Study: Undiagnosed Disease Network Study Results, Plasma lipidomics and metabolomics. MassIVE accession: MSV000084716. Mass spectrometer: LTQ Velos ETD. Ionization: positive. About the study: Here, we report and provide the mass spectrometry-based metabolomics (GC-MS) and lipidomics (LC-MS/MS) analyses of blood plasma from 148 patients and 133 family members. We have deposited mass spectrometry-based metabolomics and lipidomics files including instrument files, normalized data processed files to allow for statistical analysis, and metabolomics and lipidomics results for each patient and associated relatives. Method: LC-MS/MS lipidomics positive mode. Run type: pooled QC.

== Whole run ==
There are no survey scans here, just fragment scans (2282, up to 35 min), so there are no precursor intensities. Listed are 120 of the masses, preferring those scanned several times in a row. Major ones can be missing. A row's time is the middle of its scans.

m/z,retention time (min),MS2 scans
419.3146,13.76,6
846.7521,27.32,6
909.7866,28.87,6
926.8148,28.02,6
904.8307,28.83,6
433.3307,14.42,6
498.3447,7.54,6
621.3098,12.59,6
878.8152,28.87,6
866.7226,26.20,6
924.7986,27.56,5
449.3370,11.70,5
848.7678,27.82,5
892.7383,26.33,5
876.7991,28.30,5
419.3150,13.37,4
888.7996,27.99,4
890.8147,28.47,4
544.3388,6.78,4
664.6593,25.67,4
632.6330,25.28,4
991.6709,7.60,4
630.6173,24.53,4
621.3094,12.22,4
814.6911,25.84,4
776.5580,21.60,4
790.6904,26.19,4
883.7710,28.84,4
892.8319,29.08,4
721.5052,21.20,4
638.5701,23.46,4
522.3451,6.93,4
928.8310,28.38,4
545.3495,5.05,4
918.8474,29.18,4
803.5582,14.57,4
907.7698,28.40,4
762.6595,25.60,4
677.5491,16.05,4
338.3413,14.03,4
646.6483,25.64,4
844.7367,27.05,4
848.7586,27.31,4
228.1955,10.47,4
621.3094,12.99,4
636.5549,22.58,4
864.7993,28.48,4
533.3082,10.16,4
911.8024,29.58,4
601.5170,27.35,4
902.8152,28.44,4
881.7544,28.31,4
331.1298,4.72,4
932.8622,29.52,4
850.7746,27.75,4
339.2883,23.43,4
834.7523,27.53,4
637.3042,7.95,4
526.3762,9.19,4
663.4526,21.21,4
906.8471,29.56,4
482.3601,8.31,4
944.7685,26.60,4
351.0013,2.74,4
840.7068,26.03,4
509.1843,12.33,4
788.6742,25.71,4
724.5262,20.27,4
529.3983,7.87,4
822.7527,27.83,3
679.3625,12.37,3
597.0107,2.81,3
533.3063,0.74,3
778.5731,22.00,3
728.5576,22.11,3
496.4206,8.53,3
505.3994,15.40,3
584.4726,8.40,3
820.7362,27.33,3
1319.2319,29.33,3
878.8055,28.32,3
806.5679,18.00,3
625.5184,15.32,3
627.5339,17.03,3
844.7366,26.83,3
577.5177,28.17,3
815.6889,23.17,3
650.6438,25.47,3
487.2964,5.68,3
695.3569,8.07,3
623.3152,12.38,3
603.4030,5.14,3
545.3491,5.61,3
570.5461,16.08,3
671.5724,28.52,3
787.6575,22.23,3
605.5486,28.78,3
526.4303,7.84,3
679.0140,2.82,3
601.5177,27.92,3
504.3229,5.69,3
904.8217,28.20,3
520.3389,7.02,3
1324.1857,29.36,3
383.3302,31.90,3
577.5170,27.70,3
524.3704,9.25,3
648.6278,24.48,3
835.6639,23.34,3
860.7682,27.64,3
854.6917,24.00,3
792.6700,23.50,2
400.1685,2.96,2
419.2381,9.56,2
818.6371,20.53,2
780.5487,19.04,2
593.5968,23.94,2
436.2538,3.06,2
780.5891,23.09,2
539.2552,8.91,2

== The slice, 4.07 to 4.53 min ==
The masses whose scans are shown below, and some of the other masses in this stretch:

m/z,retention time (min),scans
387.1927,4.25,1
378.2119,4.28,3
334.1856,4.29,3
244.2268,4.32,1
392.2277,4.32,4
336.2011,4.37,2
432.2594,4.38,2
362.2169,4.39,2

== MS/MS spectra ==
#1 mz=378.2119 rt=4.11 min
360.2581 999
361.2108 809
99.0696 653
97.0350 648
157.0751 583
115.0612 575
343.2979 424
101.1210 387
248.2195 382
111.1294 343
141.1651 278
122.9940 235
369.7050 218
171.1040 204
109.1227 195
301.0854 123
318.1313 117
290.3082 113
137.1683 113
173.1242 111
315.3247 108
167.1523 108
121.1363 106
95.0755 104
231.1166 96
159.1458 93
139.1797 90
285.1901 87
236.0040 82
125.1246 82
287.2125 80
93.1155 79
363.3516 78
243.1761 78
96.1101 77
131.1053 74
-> Tentative composition C17H32NO8+. This scan alone may not settle the call.

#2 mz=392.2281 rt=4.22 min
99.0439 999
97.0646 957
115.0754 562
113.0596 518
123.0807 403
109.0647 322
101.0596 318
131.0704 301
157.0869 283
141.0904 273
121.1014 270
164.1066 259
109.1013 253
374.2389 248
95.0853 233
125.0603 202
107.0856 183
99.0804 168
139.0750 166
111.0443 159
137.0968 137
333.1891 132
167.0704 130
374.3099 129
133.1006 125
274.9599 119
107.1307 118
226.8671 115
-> Tentative composition C18H34NO8+. Estimated probability 0.64.
Annotated peaks:
m/z 95.0853 C7H11+
m/z 97.0646 C6H9O+
m/z 99.0439 C5H7O2+
m/z 99.0804 C6H11O+
m/z 101.0596 C5H9O2+
m/z 107.0856 C8H11+
m/z 109.0647 C7H9O+
m/z 109.1013 C8H13+
m/z 111.0443 C6H7O2+
m/z 113.0596 C6H9O2+
m/z 115.0754 C6H11O2+
m/z 121.1014 C9H13+
m/z 123.0807 C8H11O+
m/z 125.0603 C7H9O2+
m/z 131.0704 C6H11O3+
m/z 133.1006 C10H13+
m/z 137.0968 C9H13O+
m/z 139.0750 C8H11O2+
m/z 141.0904 C8H13O2+
m/z 164.1066 C10H14NO+
m/z 167.0704 C9H11O3+

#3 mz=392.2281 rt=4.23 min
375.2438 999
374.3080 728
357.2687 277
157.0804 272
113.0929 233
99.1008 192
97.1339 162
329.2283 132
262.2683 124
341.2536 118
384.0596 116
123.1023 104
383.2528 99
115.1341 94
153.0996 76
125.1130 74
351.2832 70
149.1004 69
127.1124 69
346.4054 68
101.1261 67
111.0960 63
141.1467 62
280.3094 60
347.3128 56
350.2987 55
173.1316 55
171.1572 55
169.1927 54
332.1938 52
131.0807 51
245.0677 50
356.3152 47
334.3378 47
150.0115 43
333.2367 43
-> Tentative composition C18H34NO8+. This scan alone may not settle the call. Some main peaks are unassigned, so the spectrum may be mixed.

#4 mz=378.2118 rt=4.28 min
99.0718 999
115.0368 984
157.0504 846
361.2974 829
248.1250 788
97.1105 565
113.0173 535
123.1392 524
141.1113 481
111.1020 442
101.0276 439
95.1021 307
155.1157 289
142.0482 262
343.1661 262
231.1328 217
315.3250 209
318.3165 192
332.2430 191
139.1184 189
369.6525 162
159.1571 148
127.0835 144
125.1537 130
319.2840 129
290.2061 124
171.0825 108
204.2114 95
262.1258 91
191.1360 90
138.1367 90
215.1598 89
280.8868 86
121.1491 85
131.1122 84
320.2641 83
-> Tentative composition C17H32NO8+. This scan alone may not settle the call. Some main peaks are unassigned, so the spectrum may be mixed.

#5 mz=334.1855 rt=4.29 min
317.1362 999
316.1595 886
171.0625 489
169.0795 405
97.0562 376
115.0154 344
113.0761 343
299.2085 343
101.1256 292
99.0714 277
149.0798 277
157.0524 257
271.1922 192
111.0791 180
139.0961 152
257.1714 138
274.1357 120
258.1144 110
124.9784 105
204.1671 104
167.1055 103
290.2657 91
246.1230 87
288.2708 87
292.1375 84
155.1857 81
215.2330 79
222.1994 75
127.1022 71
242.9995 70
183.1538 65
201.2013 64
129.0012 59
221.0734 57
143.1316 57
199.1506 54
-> The ion is C15H28NO7+. This scan alone may not settle the call. Some main peaks are unassigned, so the spectrum may be mixed.

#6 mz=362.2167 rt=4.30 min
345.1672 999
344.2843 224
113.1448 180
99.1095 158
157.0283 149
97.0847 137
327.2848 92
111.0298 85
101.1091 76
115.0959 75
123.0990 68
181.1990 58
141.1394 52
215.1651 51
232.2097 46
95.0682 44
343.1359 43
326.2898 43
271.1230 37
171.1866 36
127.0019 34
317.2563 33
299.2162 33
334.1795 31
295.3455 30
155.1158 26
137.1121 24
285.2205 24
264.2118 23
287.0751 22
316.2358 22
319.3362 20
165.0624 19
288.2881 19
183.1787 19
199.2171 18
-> The ion is C17H32NO7+. This scan alone may not settle the call. Some main peaks are unassigned, so the spectrum may be mixed.

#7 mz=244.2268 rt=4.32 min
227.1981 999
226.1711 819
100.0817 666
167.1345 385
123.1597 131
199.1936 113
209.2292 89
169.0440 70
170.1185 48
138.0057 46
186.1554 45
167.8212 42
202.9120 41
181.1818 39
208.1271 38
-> Tentative composition C14H30NO2+.

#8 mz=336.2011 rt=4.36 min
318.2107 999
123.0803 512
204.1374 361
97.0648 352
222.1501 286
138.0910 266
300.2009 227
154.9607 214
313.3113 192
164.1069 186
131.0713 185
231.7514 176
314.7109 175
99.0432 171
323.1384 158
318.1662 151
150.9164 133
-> Tentative composition C15H30NO7+. This ion alone may not settle the call.

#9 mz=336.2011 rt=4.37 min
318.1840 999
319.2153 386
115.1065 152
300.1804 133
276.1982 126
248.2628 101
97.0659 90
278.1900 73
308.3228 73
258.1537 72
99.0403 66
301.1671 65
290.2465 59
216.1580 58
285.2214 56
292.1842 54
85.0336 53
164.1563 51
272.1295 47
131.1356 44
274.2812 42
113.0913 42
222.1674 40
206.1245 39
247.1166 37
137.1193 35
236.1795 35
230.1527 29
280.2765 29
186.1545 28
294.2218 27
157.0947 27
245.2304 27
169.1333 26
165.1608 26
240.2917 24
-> Tentative composition C15H30NO7+. This ion alone may not settle the call.

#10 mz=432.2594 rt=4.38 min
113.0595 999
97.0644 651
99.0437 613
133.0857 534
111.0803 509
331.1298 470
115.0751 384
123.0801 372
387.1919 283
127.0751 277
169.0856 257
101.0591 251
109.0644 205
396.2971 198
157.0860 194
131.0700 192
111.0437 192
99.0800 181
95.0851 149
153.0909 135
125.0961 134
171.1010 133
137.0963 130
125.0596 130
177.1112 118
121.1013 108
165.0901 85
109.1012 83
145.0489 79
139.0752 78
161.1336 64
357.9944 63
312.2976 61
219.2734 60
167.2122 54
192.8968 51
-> Small ions: 157.0860 C8H13O3+, 137.0963 C9H13O+, 133.0857 C6H13O3+, 131.0700 C6H11O3+, 127.0751 C7H11O2+, 125.0961 C8H13O+, 125.0596 C7H9O2+, 123.0801 C8H11O+, 121.1013 C9H13+, 115.0751 C6H11O2+, 113.0595 C6H9O2+, 111.0803 C7H11O+, 111.0437 C6H7O2+, 109.1012 C8H13+, 99.0437 C5H7O2+, 95.0851 C7H11+. Possible markers: 133.0857 (polyethylene glycol unit). Formula candidates: C21H38NO8+ 0.22. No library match.

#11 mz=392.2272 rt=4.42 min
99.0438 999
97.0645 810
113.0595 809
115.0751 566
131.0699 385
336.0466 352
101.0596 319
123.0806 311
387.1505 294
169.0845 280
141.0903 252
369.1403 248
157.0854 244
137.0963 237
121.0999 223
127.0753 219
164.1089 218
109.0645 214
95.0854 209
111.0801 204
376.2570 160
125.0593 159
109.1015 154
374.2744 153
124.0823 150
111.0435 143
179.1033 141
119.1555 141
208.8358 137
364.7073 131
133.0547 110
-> Tentative composition C18H34NO8+. Estimated probability 0.64.
Annotated peaks:
m/z 95.0854 C7H11+
m/z 97.0645 C6H9O+
m/z 99.0438 C5H7O2+
m/z 101.0596 C5H9O2+
m/z 109.0645 C7H9O+
m/z 109.1015 C8H13+
m/z 111.0435 C6H7O2+
m/z 111.0801 C7H11O+
m/z 113.0595 C6H9O2+
m/z 115.0751 C6H11O2+
m/z 123.0806 C8H11O+
m/z 125.0593 C7H9O2+
m/z 127.0753 C7H11O2+
m/z 131.0699 C6H11O3+
m/z 137.0963 C9H13O+
m/z 141.0903 C8H13O2+
m/z 157.0854 C8H13O3+

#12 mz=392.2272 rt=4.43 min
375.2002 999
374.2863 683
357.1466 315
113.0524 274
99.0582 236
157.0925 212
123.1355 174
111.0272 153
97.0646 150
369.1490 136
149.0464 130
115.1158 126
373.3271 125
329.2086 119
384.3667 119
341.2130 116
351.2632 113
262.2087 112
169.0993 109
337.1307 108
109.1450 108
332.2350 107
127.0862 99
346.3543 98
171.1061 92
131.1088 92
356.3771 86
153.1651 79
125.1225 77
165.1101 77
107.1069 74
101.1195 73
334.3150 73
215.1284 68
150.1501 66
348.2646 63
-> Mass differences fit NH3 to 375.2002. Small ions: 97.0646 C6H9O+. No formula scored well. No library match.

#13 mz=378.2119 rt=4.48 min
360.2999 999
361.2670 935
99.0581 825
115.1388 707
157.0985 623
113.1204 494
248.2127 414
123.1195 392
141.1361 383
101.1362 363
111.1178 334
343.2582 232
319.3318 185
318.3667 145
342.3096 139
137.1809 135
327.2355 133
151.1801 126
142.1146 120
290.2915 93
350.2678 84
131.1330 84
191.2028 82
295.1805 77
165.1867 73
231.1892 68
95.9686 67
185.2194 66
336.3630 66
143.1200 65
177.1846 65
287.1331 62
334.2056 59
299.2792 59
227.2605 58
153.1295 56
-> Tentative composition C17H32NO8+. This scan alone may not settle the call. Some main peaks are unassigned, so the spectrum may be mixed.

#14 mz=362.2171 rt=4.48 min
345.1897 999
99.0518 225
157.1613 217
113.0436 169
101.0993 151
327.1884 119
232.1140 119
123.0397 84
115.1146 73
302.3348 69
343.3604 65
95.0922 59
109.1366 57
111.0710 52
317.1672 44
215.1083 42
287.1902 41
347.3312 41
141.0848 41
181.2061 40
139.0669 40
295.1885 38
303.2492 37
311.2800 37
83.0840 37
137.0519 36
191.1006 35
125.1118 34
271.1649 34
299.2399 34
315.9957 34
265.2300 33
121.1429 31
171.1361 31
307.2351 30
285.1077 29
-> The ion is C17H32NO7+. This scan alone may not settle the call.

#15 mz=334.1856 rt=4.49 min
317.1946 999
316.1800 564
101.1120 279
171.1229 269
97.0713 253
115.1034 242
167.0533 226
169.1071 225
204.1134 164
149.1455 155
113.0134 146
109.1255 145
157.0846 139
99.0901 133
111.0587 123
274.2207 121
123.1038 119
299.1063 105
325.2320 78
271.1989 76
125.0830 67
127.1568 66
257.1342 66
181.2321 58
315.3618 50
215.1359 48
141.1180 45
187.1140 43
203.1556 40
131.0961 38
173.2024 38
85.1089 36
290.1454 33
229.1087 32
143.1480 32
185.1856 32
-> The ion is C15H28NO7+. This scan alone may not settle the call. Some main peaks are unassigned, so the spectrum may be mixed.

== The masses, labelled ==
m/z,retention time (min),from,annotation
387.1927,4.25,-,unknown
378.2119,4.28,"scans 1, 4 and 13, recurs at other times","tentatively C17H32NO8+ (perhaps background, or a peak's tail)"
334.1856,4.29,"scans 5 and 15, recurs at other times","probably C15H28NO7+ (the spectrum may be mixed) (perhaps background, or a peak's tail)"
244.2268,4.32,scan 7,tentatively C14H30NO2+
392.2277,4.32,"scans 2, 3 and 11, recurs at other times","tentatively C18H34NO8+ (perhaps background, or a peak's tail)"
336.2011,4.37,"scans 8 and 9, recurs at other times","tentatively C15H30NO7+ (perhaps background, or a peak's tail)"
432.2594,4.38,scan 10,unknown
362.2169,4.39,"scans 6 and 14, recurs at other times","probably C17H32NO7+ (the spectrum may be mixed) (perhaps background, or a peak's tail)"